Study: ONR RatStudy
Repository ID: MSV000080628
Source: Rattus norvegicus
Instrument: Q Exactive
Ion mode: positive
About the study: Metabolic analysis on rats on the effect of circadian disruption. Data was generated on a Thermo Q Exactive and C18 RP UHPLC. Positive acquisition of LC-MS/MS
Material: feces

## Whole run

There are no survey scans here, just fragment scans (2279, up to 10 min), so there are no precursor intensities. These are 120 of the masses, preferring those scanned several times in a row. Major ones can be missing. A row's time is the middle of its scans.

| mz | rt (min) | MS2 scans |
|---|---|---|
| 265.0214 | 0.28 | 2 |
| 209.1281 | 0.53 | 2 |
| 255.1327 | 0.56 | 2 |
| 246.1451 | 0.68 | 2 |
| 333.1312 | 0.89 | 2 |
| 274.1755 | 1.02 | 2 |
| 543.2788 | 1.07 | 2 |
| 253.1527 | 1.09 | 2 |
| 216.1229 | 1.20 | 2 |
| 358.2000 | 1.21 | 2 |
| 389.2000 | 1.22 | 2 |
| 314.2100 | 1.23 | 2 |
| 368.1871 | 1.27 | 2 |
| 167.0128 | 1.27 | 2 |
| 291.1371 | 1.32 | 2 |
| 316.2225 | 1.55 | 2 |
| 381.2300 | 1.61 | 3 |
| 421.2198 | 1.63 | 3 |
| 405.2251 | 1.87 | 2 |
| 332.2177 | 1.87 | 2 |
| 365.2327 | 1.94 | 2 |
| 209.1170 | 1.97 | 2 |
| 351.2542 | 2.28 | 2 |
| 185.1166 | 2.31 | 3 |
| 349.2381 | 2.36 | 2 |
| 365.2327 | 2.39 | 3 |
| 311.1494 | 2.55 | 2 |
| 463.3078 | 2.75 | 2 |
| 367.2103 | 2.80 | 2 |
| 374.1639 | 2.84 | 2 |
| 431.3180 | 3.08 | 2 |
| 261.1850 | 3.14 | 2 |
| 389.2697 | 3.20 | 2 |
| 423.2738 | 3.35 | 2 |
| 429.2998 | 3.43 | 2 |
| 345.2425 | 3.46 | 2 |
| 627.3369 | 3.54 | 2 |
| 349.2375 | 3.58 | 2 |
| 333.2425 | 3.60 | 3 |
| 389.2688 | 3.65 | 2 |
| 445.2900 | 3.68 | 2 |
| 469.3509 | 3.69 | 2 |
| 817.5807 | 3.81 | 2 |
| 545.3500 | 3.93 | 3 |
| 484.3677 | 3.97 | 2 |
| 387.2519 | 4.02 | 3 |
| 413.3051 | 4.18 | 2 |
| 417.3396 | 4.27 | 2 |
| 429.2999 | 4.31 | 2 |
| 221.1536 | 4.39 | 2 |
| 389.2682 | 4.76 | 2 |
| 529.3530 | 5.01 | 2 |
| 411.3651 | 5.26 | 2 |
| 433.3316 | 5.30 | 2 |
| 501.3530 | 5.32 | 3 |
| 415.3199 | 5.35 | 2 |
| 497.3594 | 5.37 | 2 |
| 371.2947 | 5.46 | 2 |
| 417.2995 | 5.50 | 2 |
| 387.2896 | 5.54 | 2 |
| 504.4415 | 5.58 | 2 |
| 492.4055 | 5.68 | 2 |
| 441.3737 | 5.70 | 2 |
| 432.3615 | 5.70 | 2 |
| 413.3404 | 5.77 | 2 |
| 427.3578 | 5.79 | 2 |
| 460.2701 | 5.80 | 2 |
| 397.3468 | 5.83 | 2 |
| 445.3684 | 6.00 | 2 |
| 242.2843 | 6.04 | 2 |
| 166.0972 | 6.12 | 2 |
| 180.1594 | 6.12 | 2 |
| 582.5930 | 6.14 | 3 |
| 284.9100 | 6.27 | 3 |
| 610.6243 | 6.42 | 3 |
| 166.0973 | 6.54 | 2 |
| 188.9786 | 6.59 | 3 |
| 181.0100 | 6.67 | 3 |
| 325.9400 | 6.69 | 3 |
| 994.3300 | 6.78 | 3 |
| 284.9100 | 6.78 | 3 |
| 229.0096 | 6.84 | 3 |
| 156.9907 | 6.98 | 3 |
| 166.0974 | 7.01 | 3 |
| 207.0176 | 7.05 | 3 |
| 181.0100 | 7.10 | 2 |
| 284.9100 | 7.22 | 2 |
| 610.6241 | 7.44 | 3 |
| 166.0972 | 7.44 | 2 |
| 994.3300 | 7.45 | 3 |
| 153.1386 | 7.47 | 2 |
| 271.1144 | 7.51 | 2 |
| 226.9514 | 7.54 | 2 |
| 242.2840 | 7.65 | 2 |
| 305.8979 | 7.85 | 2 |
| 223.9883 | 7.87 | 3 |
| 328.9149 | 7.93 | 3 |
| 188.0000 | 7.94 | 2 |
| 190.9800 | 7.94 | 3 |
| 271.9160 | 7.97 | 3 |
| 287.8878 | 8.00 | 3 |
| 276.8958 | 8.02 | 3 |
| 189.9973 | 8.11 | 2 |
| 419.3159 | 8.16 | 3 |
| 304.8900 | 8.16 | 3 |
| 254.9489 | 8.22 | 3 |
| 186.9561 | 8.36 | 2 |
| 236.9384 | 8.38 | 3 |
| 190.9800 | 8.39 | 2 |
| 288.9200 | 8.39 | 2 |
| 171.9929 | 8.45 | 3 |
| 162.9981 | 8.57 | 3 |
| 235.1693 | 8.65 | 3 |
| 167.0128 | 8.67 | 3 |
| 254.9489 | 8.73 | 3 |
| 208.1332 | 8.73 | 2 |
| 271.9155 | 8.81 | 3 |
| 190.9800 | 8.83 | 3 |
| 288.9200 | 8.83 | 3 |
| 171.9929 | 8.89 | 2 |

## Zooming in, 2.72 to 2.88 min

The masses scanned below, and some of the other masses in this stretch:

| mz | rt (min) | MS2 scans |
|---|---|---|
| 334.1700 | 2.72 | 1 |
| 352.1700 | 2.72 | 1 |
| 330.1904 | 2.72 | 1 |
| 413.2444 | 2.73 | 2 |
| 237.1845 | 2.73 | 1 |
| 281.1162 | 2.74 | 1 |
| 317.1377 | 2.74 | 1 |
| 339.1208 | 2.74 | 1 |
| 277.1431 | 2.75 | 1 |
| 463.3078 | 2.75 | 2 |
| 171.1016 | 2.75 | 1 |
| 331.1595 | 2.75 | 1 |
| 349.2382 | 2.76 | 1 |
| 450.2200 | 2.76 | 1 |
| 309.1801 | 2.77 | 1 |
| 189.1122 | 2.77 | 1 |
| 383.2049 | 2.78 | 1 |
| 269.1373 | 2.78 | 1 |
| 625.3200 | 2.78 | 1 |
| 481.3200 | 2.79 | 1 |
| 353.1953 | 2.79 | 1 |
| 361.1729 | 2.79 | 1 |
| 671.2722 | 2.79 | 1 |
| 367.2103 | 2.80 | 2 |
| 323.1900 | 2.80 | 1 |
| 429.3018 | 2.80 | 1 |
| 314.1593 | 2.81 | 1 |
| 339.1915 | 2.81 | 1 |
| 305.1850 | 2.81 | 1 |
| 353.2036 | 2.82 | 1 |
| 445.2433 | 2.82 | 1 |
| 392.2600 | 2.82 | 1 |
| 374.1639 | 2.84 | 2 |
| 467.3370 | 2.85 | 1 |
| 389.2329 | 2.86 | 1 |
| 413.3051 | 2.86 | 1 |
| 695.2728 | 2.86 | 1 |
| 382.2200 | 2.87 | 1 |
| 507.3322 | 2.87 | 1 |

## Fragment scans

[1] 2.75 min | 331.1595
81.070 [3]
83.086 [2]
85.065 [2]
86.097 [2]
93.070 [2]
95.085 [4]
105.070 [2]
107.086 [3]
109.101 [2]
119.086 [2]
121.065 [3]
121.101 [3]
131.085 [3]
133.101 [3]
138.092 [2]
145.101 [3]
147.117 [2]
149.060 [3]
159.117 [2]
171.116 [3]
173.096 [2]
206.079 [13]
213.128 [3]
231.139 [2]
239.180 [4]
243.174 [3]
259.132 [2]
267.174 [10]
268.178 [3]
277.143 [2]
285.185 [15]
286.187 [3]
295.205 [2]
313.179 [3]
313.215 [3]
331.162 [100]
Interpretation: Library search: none. No confident formula. Small ions: 159.117 C12H15+, 147.117 C11H15+, 145.101 C11H13+, 133.101 C10H13+, 131.085 C10H11+, 119.086 C9H11+, 109.101 C8H13+, 107.086 C8H11+, 105.070 C8H9+, 95.085 C7H11+, 93.070 C7H9+, 86.097 C5H12N+, 83.086 C6H11+, 81.070 C6H9+.

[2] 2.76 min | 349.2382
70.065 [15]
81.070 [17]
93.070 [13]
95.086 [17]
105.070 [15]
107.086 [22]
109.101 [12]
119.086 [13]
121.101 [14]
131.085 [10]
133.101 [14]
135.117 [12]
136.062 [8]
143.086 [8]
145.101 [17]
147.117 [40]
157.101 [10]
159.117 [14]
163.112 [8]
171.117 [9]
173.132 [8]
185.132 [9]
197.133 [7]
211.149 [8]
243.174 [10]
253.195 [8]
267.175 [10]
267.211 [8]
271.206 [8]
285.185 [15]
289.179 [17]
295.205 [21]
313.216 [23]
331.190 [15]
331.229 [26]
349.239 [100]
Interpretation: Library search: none. No confident formula. Precursor loses H2O to 331.229, 2 H2O to 313.216, 3 H2O to 295.205. Small ions: 173.132 C13H17+, 171.117 C13H15+, 159.117 C12H15+, 157.101 C12H13+, 147.117 C11H15+, 145.101 C11H13+, 143.086 C11H11+, 135.117 C10H15+, 133.101 C10H13+, 131.085 C10H11+, 119.086 C9H11+, 109.101 C8H13+, 107.086 C8H11+, 105.070 C8H9+, 95.086 C7H11+, 93.070 C7H9+, 81.070 C6H9+, 70.065 C4H8N+. Commonly read as 70.065 (proline immonium), though other structures fit.

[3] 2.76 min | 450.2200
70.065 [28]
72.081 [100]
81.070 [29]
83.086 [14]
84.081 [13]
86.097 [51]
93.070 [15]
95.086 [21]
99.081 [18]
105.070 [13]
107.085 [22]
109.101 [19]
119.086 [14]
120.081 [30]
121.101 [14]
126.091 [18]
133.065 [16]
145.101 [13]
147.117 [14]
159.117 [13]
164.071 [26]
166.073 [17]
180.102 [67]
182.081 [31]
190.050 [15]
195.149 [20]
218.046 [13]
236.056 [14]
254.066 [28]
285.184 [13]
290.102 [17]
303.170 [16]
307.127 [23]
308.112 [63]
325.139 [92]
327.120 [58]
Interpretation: Tentative composition C22H32N3O7+. This scan alone may not settle the call. (p = 0.69).
Peak assignments:
  327.120 C14H19N2O7+ (C8H13N lost)
  325.139 C15H21N2O6+ (C7H11NO lost)
  308.112 C15H18NO6+ (C7H14N2O lost)
  307.127 C15H19N2O5+ (C7H13NO2 lost)
  303.170 C17H23N2O3+ (C5H9NO4 lost)
  290.102 C15H16NO5+ (C7H16N2O2 lost)
  285.184 C19H25O2+ (C3H7N3O5 lost)
  254.066 C11H12NO6+ (C11H20N2O lost)
  236.056 C11H10NO5+
  218.046 C11H8NO4+
  195.149 C11H19N2O+
  190.050 C10H8NO3+
  182.081 C9H12NO3+
  180.102 C10H14NO2+
  166.073 C8H10N2O2+•
  164.071 C9H10NO2+
  159.117 C12H15+
  147.117 C11H15+
  145.101 C11H13+
  133.065 C9H9O+
  126.091 C7H12NO+
  120.081 C8H10N+
  119.086 C9H11+
  109.101 C8H13+
  107.085 C8H11+
  105.070 C8H9+
  99.081 C6H11O+
  95.086 C7H11+
  93.070 C7H9+
  86.097 C5H12N+
  84.081 C5H10N+
  83.086 C6H11+
  81.070 C6H9+
  72.081 C4H10N+
  70.065 C4H8N+

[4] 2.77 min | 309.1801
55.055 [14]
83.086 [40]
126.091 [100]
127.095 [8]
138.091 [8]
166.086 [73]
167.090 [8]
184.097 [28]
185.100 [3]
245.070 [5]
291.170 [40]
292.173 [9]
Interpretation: Tentative composition C19H26NaO2+. Another ion of the same compound would help confirm this. Much of the strong signal is not assigned to this ion.

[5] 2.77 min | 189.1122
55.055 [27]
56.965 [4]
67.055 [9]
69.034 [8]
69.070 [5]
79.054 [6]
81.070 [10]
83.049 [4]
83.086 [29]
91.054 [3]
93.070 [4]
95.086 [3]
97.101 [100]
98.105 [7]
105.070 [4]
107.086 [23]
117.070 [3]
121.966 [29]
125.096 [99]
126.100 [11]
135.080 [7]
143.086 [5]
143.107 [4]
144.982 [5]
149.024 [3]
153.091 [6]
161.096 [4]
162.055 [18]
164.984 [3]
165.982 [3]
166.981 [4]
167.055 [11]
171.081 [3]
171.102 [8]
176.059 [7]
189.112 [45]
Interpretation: Likely formula C9H16O4 ([M+H]+, ion C9H17O4+). (p = 0.96). Likely class: Fatty Acyls.
Peak assignments:
  189.112 precursor
  171.102 C9H15O3+ (H2O lost)
  153.091 C9H13O2+ (2 H2O lost)
  143.107 C8H15O2+ (CH2O2 lost)
  135.080 C9H11O+ (3 H2O lost)
  125.096 C8H13O+ (CH2O2 + H2O lost)
  107.086 C8H11+
  105.070 C8H9+
  97.101 C7H13+ (C2H4O4 lost)
  83.086 C6H11+ (C3H6O4 lost)
  81.070 C6H9+ (C3H8O4 lost)
  79.054 C6H7+
  69.070 C5H9+ (C4H8O4 lost)
  69.034 C4H5O+ (C5H12O3 lost)
  67.055 C5H7+ (C4H10O4 lost)
  55.055 C4H7+ (C5H10O4 lost)
Possible structures for C9H16O4 [M+H]+ (probability):
  Azelaic acid, O=C(O)CCCCCCCC(=O)O 0.50
  3-ethylheptanedioic acid, CCC(CCCC(=O)O)CC(=O)O 0.03
  3,4-dimethylheptanedioic acid, CC(CCC(=O)O)C(C)CC(=O)O 0.03
  other 0.44

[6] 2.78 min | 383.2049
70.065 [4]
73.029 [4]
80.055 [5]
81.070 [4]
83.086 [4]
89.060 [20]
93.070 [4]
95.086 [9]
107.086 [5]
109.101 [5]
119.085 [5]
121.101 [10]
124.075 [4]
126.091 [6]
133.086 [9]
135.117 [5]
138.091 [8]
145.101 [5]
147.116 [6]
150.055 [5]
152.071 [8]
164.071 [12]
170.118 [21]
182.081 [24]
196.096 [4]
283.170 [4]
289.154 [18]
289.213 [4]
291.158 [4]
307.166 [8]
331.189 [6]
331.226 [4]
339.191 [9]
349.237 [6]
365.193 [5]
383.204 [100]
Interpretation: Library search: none. No confident formula. Precursor loses H2O to 365.193. Small ions: 147.116 C11H15+, 145.101 C11H13+, 135.117 C10H15+, 119.085 C9H11+, 109.101 C8H13+, 107.086 C8H11+, 95.086 C7H11+, 93.070 C7H9+, 89.060 C4H9O2+, 83.086 C6H11+, 81.070 C6H9+, 73.029 C3H5O2+, 70.065 C4H8N+. Commonly read as 89.060 (polyethylene glycol unit), 70.065 (proline immonium), though other structures fit.

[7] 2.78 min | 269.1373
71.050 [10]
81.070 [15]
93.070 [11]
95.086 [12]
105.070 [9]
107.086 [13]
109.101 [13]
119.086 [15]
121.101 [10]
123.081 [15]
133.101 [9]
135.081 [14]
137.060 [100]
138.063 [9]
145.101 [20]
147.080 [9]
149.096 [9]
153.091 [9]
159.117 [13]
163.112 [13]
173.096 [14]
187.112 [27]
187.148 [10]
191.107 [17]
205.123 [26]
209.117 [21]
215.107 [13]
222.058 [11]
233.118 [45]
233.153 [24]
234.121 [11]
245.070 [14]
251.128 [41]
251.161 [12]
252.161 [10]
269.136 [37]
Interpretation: Likely formula C14H20O5 ([M+H]+, ion C14H21O5+). (p = 0.73).
Peak assignments:
  269.136 precursor
  251.128 C14H19O4+ (H2O lost)
  233.118 C14H17O3+ (2 H2O lost)
  215.107 C14H15O2+ (3 H2O lost)
  209.117 C12H17O3+ (C2H4O2 lost)
  205.123 C13H17O2+ (CH2O2 + H2O lost)
  191.107 C12H15O2+ (C2H6O3 lost)
  187.112 C13H15O+
  173.096 C12H13O+
  163.112 C11H15O+ (C3H6O4 lost)
  159.117 C12H15+ (C2H6O5 lost)
  153.091 C9H13O2+ (C5H8O3 lost)
  149.096 C10H13O+ (C4H8O4 lost)
  147.080 C10H11O+ (C4H10O4 lost)
  145.101 C11H13+ (C3H8O5 lost)
  137.060 C8H9O2+ (C6H12O3 lost)
  135.081 C9H11O+ (C5H10O4 lost)
  133.101 C10H13+ (C4H8O5 lost)
  123.081 C8H11O+ (C6H10O4 lost)
  119.086 C9H11+ (C5H10O5 lost)
  109.101 C8H13+ (C6H8O5 lost)
  107.086 C8H11+ (C6H10O5 lost)
  105.070 C8H9+ (C6H12O5 lost)
  95.086 C7H11+ (C7H10O5 lost)
  93.070 C7H9+ (C7H12O5 lost)
  81.070 C6H9+ (C8H12O5 lost)
  71.050 C4H7O+ (C10H14O4 lost)
Possible structures for C14H20O5 [M+H]+ (probability):
  CC1CCC2CC(=O)OC3OC4(C)CCC1C23OO4 0.34
  CC1CCC2C(C)C(=O)OC3OC4(C)CC1C32OO4 0.05
  CC1CCC2C(C)C(=O)OC3OC4CCC1C32OO4 0.03
  other 0.58

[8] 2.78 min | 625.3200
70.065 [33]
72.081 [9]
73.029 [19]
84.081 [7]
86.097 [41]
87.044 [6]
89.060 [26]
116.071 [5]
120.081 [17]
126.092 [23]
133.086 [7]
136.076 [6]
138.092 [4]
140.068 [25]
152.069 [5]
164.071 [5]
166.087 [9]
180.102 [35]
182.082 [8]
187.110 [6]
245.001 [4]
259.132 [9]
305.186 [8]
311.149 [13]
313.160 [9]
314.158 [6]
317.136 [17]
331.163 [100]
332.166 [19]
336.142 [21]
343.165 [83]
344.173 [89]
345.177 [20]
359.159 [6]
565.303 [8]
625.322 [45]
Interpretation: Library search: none. No confident formula. Small ions: 120.081 C8H10N+, 116.071 C5H10NO2+, 89.060 C4H9O2+, 87.044 C4H7O2+, 86.097 C5H12N+, 84.081 C5H10N+, 73.029 C3H5O2+, 72.081 C4H10N+, 70.065 C4H8N+. Commonly read as 120.081 (phenylalanine immonium), 89.060 (polyethylene glycol unit), 86.097 (leucine or isoleucine immonium), though other structures fit.

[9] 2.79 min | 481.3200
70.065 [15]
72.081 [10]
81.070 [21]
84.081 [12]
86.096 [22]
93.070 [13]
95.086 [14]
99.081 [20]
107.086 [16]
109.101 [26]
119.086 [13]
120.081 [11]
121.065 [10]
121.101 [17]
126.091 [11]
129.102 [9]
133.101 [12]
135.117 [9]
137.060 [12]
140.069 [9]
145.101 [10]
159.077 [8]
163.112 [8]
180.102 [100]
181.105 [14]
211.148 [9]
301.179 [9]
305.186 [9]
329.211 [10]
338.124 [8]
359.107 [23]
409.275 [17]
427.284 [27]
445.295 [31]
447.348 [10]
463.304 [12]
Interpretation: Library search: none. No confident formula. Small ions: 145.101 C11H13+, 135.117 C10H15+, 133.101 C10H13+, 120.081 C8H10N+, 119.086 C9H11+, 109.101 C8H13+, 107.086 C8H11+, 95.086 C7H11+, 93.070 C7H9+, 86.096 C5H12N+, 84.081 C5H10N+, 81.070 C6H9+, 72.081 C4H10N+, 70.065 C4H8N+. Commonly read as 86.096 (leucine or isoleucine immonium), though other structures fit.

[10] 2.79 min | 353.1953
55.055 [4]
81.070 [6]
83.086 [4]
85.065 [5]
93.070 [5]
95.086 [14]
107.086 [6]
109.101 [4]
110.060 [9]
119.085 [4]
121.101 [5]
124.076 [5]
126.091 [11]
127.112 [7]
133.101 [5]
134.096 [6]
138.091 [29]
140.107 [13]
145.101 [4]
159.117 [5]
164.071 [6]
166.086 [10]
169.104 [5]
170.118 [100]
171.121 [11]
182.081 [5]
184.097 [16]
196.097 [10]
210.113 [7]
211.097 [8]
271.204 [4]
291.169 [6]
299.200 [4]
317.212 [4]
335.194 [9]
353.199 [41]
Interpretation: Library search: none. No confident formula. Small ions: 159.117 C12H15+, 134.096 C9H12N+, 107.086 C8H11+, 95.086 C7H11+, 81.070 C6H9+.

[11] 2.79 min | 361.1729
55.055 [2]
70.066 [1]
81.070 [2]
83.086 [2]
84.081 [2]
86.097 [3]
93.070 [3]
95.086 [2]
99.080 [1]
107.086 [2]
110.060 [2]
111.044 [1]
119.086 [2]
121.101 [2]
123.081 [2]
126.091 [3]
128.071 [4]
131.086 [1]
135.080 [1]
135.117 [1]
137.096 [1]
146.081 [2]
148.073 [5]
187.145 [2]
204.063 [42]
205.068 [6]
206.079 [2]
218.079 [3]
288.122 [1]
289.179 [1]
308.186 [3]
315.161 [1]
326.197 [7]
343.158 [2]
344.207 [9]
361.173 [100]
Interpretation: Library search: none. No confident formula. Small ions: 146.081 C6H12NO3+, 107.086 C8H11+, 95.086 C7H11+, 93.070 C7H9+, 86.097 C5H12N+, 81.070 C6H9+.

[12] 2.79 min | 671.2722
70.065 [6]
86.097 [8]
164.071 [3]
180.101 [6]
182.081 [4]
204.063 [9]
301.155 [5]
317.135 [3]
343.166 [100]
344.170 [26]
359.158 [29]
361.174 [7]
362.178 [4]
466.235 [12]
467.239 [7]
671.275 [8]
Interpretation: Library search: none. No confident formula. Small ions: 86.097 C5H12N+, 70.065 C4H8N+.

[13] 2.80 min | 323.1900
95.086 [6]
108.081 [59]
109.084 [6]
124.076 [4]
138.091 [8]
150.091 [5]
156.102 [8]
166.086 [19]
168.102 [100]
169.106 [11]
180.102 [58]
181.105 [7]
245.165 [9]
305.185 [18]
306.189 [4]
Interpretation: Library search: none. No confident formula. Small ions: 108.081 C7H10N+, 95.086 C7H11+.

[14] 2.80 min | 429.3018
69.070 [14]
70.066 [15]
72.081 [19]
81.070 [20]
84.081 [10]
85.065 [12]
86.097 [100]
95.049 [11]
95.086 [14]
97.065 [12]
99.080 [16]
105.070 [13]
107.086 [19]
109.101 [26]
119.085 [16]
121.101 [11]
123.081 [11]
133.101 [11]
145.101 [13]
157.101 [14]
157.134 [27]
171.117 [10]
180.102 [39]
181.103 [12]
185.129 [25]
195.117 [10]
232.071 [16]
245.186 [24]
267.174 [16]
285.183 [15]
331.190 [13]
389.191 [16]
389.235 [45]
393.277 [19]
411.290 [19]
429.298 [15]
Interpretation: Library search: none. No confident formula. Precursor loses H2O to 411.290. Small ions: 171.117 C13H15+, 157.134 C8H17N2O+, 157.101 C12H13+, 145.101 C11H13+, 133.101 C10H13+, 119.085 C9H11+, 109.101 C8H13+, 107.086 C8H11+, 105.070 C8H9+, 95.086 C7H11+, 86.097 C5H12N+, 84.081 C5H10N+, 81.070 C6H9+, 72.081 C4H10N+, 70.066 C4H8N+, 69.070 C5H9+. Commonly read as 86.097 (leucine or isoleucine immonium), 70.066 (proline immonium), though other structures fit.

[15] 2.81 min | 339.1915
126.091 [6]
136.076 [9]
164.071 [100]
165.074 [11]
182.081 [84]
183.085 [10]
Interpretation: Tentative composition C20H28NaO3+. Another ion of the same compound would help confirm this. Much of the strong signal is not assigned to this ion.

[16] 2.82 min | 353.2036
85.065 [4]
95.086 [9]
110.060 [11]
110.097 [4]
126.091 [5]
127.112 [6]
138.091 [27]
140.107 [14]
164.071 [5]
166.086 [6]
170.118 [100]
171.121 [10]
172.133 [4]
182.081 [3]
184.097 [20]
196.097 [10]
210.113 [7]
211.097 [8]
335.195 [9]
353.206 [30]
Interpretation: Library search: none. Formula candidates: C16H30N2NaO5+, score 0.11. Small ions: 95.086 C7H11+.

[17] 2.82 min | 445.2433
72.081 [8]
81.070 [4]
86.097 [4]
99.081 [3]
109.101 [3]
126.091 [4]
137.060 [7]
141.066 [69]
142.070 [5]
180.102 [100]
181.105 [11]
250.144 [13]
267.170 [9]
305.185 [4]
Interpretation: Tentative composition C18H33N6O7+. This spectrum alone may not be enough to confirm it. (p = 0.60).
Peak assignments:
  267.170 C14H23N2O3+ (C4H10N4O4 lost)
  250.144 C14H20NO3+ (C4H13N5O4 lost)
  180.102 C10H14NO2+
  141.066 C6H9N2O2+
  137.060 C8H9O2+
  72.081 C4H10N+

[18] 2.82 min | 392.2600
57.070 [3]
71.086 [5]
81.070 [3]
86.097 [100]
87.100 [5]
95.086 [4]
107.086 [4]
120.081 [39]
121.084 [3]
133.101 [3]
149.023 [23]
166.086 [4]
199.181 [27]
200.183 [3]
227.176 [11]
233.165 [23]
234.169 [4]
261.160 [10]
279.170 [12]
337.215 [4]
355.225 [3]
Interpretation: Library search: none. No confident formula. Small ions: 120.081 C8H10N+, 86.097 C5H12N+, 71.086 C5H11+. Commonly read as 120.081 (phenylalanine immonium), 86.097 (leucine or isoleucine immonium), though other structures fit.

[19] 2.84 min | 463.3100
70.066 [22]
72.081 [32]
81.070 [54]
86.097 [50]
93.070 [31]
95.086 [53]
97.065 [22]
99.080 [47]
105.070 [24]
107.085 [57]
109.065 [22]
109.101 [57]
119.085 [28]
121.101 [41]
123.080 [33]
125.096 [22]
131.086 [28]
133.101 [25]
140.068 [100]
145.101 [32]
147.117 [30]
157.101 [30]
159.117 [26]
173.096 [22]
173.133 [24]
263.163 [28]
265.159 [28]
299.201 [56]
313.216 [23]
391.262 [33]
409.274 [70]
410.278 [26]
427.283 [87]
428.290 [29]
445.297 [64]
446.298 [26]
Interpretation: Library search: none. No confident formula. Precursor loses H2O to 445.297. Small ions: 173.133 C13H17+, 159.117 C12H15+, 157.101 C12H13+, 147.117 C11H15+, 145.101 C11H13+, 133.101 C10H13+, 131.086 C10H11+, 119.085 C9H11+, 109.101 C8H13+, 107.085 C8H11+, 105.070 C8H9+, 95.086 C7H11+, 93.070 C7H9+, 86.097 C5H12N+, 81.070 C6H9+, 72.081 C4H10N+, 70.066 C4H8N+. Commonly read as 86.097 (leucine or isoleucine immonium), 70.066 (proline immonium), though other structures fit.

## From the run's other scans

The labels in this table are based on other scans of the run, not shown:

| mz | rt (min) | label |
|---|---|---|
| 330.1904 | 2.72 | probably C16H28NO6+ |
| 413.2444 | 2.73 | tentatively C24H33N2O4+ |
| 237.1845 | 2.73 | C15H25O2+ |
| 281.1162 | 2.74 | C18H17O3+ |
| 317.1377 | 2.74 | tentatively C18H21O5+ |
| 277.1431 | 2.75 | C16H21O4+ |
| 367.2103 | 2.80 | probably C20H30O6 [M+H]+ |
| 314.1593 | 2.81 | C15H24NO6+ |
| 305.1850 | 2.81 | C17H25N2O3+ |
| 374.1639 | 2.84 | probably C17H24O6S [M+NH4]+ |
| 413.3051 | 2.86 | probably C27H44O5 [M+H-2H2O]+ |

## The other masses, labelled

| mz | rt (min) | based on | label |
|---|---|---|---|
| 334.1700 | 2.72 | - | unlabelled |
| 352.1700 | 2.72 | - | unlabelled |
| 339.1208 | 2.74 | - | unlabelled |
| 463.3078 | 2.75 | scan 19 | unlabelled |
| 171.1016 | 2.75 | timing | probably [M+H-H2O]+ of the molecule that gives 189.1122 (C9H16O4) |
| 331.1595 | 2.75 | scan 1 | unlabelled |
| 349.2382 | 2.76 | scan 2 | unlabelled |
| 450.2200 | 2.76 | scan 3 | tentatively C22H32N3O7+ |
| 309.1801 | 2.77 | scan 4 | tentatively C19H26NaO2+ (the spectrum may be mixed) |
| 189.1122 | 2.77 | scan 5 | probably C9H16O4 [M+H]+ |
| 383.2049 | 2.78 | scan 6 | unlabelled |
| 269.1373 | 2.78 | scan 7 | probably C14H20O5 [M+H]+ |
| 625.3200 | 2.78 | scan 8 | unlabelled |
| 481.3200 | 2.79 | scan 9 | unlabelled |
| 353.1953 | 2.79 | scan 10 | unlabelled |
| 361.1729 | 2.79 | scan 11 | unlabelled |
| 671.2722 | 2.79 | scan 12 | unlabelled |
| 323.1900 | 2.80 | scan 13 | unlabelled |
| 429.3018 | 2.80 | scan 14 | unlabelled |
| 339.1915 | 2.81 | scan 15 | tentatively C20H28NaO3+ (the spectrum may be mixed) |
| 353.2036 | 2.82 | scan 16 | unlabelled |
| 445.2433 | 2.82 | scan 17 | tentatively C18H33N6O7+ |
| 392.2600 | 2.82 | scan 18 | unlabelled |
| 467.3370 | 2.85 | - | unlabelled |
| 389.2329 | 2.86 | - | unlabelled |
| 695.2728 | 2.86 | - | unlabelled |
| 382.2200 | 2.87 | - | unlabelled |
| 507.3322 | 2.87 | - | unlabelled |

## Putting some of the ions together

- At 2.77 min, 2 masses probably come from one molecule, C9H16O4: 189.1122 [M+H]+ and 171.1016 [M+H-H2O]+.